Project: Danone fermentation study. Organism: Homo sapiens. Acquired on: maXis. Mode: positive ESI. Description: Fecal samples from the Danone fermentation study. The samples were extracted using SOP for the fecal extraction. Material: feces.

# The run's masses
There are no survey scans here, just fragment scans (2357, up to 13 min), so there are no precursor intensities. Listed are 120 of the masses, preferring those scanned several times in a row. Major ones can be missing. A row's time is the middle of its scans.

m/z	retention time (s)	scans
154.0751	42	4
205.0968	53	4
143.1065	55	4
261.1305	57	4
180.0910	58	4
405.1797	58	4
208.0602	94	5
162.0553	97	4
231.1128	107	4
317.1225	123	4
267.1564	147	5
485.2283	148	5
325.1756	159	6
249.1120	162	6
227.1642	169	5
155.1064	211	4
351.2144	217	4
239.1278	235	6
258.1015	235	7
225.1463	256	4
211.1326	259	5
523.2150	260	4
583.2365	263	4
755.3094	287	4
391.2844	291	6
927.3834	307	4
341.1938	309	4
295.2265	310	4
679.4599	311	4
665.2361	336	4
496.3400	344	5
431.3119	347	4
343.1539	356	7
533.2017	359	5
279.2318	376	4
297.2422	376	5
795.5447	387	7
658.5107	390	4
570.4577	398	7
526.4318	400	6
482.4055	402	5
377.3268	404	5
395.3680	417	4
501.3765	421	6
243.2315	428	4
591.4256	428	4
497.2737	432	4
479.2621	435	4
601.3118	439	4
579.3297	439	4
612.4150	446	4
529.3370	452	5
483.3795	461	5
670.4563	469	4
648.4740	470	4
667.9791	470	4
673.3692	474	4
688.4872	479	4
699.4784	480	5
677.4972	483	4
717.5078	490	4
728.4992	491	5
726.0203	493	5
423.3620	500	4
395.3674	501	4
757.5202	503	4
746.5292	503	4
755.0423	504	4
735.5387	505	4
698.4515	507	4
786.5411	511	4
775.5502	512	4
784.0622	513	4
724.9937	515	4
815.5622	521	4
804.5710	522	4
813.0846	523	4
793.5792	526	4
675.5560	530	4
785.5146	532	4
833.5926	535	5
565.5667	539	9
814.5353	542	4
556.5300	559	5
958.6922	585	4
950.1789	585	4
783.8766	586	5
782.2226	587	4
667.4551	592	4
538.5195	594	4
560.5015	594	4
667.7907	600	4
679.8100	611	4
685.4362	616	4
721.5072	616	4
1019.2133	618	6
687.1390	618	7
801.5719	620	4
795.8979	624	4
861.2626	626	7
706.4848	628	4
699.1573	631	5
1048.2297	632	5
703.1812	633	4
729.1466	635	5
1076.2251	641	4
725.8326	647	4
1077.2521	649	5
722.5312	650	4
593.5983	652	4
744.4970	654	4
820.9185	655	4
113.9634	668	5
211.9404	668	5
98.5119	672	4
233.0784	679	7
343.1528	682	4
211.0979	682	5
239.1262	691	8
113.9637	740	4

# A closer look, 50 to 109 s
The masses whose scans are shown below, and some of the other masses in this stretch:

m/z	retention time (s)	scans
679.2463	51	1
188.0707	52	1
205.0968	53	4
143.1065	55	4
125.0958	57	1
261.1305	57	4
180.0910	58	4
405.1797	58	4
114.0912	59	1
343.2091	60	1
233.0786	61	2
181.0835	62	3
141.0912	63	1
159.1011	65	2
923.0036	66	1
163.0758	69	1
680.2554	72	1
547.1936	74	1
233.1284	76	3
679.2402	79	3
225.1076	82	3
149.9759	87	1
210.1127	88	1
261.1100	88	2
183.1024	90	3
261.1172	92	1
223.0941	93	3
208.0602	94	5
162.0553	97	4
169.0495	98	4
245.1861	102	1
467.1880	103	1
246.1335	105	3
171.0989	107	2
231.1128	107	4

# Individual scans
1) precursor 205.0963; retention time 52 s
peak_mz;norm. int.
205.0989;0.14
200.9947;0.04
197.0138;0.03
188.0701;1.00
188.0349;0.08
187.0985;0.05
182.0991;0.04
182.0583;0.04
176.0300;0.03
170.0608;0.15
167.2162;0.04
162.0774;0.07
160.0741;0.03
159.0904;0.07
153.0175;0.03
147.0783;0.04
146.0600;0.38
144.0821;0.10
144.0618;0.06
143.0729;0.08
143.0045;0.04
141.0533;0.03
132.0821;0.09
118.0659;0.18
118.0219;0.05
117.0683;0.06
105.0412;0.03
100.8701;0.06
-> [M+H]+ of C11H12N2O2, probably Tryptophan, NC(Cc1c[nH]c2ccccc12)C(=O)O. This scan alone may not settle the call.
Peaks:
146.0600 = C9H8NO+ loss of C2H5NO
159.0904 = C10H11N2+ tryptophan immonium
188.0701 = C11H10NO2+ loss of NH3
205.0989 = C11H13N2O2+ (precursor)
Ranked candidates for C11H12N2O2 [M+H]+:
Tryptophan, NC(Cc1c[nH]c2ccccc12)C(=O)O 0.81
other 0.19

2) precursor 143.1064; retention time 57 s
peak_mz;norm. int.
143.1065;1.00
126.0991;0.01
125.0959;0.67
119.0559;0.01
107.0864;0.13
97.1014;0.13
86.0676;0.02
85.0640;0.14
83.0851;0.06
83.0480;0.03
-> Likely formula C8H14O2 ([M+H]+, ion C8H15O2+). This scan alone may not settle the call.
Peaks:
83.0480 = C5H7O+ loss of C3H8O
83.0851 = C6H11+ loss of C2H4O2
85.0640 = C5H9O+ loss of C3H6O
97.1014 = C7H13+ loss of CH2O2
125.0959 = C8H13O+ loss of H2O
143.1065 = C8H15O2+ (precursor)
Ranked candidates for C8H14O2 [M+H]+:
gamma-Octanolactone, CCCCC1CCC(=O)O1 0.09
3,6-Octanedione, CCC(=O)CCC(=O)CC 0.04
6-methylheptane-2,5-dione, CC(=O)CCC(=O)C(C)C 0.03
3-methylheptane-2,6-dione, CC(=O)CCC(C)C(C)=O 0.03
2,5-Octanedione, CCCC(=O)CCC(C)=O 0.03
other 0.78

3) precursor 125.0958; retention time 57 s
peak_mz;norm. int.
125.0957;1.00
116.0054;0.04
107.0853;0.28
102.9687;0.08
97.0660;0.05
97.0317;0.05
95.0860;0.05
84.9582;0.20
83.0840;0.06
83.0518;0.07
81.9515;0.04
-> Likely formula C8H12O ([M+H]+, ion C8H13O+).

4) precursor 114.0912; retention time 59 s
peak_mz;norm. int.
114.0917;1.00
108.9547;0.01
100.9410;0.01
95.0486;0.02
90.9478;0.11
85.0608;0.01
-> Ion formula C6H12NO+; adduct and structure open. This scan alone may not settle the call.

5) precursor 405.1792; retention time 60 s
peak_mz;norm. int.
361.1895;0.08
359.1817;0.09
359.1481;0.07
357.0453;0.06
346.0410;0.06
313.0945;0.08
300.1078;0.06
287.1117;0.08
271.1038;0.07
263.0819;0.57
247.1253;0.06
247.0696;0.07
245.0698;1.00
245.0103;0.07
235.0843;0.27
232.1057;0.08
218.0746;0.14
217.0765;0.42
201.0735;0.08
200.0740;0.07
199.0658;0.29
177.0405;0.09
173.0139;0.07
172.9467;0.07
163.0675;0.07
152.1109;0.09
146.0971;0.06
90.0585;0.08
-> Ion formula probably C24H25N2O4+. This scan alone may not settle the call.
Peaks:
146.0971 = C10H12N+
217.0765 = C15H9N2+ loss of C9H16O4
235.0843 = C12H13NO4+•
245.0698 = C16H9N2O+ loss of C8H16O3
263.0819 = C16H11N2O2+ loss of C8H14O2
361.1895 = C23H25N2O2+ loss of CO2

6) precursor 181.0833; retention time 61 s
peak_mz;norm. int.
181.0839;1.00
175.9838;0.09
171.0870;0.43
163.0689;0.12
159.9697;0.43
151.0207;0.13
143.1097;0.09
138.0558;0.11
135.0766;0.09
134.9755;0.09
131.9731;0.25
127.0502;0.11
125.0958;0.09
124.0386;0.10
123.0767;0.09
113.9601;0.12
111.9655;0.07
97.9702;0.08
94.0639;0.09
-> Ion formula probably C8H14NaO3+. This ion alone may not settle the call.

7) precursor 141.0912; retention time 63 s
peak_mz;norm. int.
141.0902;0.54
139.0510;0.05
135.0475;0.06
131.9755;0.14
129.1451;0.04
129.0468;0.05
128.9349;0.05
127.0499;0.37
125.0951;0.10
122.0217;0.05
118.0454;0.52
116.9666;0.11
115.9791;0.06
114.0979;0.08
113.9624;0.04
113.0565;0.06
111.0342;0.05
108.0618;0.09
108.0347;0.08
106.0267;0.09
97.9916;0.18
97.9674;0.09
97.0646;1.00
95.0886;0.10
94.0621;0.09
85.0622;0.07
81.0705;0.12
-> Ion formula probably C8H13O2+. This scan alone may not settle the call.

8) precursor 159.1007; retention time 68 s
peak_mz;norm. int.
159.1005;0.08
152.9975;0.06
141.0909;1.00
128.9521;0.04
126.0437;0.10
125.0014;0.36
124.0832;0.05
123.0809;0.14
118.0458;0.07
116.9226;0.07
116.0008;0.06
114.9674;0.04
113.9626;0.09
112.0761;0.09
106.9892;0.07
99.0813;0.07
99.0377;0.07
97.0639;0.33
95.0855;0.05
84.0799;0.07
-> Neutral losses: H2O to 141.0909. Small ions: 141.0909 C8H13O2+, 112.0761 C6H10NO+, 95.0855 C7H11+.

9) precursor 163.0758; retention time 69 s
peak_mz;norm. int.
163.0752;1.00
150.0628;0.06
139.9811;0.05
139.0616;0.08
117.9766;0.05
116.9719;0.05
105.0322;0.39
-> Ion formula probably C10H11O2+. This scan alone may not settle the call.

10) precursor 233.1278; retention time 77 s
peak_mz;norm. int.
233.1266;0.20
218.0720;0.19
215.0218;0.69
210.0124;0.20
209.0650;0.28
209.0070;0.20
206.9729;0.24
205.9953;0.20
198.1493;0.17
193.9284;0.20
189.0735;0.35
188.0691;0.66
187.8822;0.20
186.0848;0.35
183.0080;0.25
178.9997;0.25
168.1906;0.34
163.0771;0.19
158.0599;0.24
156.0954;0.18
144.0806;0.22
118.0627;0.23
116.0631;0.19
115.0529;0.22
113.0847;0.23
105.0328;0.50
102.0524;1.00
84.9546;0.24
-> Ion formula probably C13H17N2O2+. This scan alone may not settle the call.

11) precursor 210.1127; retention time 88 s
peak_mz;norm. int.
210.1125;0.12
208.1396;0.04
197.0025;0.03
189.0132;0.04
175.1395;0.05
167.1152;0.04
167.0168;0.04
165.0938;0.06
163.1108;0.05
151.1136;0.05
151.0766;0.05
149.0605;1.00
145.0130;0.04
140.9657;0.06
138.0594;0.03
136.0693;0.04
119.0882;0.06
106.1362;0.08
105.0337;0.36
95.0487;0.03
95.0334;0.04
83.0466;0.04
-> Ion formula C11H16NO3+; adduct and structure open. This scan alone may not settle the call.

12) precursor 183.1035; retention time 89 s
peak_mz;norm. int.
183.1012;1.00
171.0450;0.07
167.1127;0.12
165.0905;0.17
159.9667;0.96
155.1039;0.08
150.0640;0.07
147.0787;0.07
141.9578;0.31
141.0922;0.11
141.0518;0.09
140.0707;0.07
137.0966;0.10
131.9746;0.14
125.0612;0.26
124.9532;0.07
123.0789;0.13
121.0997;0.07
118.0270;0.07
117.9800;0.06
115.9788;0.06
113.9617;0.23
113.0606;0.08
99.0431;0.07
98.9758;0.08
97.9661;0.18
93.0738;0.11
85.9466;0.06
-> Reads as inorganic or metal-containing ion. This scan alone may not settle the call.

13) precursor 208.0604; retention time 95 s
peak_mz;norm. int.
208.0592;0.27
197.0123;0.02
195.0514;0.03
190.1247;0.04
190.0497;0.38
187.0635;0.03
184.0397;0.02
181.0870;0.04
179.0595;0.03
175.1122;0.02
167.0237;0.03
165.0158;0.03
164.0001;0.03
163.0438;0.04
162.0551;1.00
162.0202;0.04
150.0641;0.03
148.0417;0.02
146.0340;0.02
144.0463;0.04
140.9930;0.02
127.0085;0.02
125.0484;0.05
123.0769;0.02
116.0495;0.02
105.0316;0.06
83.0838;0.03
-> Likely formula C10H9NO4 ([M+H]+, ion C10H10NO4+). This scan alone may not settle the call.
Peaks:
162.0551 = C9H8NO2+ loss of CH2O2
190.0497 = C10H8NO3+ loss of H2O
208.0592 = C10H10NO4+ (precursor)

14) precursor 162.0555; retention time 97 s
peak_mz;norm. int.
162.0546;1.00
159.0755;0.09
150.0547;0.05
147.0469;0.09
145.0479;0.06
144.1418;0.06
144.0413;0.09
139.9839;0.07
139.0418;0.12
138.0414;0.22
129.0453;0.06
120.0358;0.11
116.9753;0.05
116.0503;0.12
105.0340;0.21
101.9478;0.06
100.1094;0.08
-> Ion formula probably C9H8NO2+. This scan alone may not settle the call.

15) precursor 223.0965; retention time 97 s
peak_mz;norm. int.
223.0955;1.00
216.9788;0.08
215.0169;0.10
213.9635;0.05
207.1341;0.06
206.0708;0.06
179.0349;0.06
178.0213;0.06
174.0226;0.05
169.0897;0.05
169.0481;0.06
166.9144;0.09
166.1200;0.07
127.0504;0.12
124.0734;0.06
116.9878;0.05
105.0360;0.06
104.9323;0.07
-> Ion formula probably C12H15O4+. This scan alone may not settle the call.

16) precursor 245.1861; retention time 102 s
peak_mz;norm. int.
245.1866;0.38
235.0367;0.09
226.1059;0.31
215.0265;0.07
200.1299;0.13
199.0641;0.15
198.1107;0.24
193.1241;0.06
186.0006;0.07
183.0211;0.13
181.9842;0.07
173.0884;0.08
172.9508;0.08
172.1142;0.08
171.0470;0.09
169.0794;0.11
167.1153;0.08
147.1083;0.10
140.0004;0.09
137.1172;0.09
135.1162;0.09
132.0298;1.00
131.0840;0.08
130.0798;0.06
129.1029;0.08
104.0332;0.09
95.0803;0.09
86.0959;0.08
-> Ion formula probably C12H25N2O3+. This scan alone may not settle the call. Much of the strong signal is not assigned to this ion.

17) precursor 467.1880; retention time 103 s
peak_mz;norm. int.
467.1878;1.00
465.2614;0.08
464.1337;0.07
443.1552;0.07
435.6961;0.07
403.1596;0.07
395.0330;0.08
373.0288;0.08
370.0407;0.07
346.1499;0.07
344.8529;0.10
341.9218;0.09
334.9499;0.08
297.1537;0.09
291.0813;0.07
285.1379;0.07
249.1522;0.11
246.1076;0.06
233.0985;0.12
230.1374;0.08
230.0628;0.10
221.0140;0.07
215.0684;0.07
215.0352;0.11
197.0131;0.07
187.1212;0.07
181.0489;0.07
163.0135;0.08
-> Ion formula probably C21H32NaO10+. This scan alone may not settle the call.

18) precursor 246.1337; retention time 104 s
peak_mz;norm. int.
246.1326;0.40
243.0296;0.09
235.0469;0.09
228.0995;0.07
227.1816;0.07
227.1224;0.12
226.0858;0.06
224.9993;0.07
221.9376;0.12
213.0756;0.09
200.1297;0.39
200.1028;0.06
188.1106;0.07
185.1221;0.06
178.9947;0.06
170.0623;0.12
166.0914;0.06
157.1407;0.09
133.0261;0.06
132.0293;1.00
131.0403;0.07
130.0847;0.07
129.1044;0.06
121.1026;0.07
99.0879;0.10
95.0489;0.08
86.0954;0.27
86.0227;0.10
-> Likely formula C11H19NO5 ([M+H]+, ion C11H20NO5+). Likely class: Carboxylic acids and derivatives.
Peaks:
86.0227 = C3H4NO2+ loss of C8H16O3
86.0954 = C5H12N+ loss of C6H8O5
95.0489 = C6H7O+ loss of C5H13NO4
132.0293 = C4H6NO4+ loss of C7H14O
246.1326 = C11H20NO5+ (precursor)

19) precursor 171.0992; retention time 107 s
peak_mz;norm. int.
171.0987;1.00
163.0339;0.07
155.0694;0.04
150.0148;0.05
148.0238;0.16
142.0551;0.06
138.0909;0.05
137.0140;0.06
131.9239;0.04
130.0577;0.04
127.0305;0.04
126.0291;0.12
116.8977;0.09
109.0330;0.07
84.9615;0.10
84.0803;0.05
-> Unassigned.

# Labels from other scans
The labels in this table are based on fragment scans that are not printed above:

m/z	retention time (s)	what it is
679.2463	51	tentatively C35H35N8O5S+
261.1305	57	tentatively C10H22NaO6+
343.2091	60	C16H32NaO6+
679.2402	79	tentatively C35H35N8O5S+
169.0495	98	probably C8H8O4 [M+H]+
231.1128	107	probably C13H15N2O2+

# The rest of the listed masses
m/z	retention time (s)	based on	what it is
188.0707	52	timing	probably [M+H-NH3]+ of the molecule that gives 205.0968 (likely Tryptophan)
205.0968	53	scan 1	likely Tryptophan, C11H12N2O2 [M+H]+
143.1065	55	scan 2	probably C8H14O2 [M+H]+
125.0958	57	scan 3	probably C8H12O [M+H]+
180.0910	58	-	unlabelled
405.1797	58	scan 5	tentatively C24H25N2O4+
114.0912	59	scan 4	probably C6H12NO+
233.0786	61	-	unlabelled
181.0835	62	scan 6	tentatively C8H14NaO3+
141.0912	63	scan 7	tentatively C8H13O2+
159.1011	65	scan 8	unlabelled
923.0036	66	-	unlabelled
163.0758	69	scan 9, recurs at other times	tentatively C10H11O2+ (perhaps background, or a peak's tail)
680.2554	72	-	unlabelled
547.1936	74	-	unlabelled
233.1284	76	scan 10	tentatively C13H17N2O2+
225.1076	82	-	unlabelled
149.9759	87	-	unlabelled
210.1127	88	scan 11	probably C11H16NO3+
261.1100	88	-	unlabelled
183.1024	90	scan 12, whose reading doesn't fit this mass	unlabelled
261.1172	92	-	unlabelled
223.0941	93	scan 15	tentatively C12H15O4+
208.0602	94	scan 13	probably C10H9NO4 [M+H]+
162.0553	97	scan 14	tentatively C9H8NO2+
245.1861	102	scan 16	tentatively C12H25N2O3+ (the spectrum may be mixed)
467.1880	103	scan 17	tentatively C21H32NaO10+
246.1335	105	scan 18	probably C11H19NO5 [M+H]+
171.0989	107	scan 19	unlabelled

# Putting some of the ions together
- At 53 s, 2 masses probably come from one molecule, likely Tryptophan (C11H12N2O2): 205.0968 [M+H]+ and 188.0707 [M+H-NH3]+.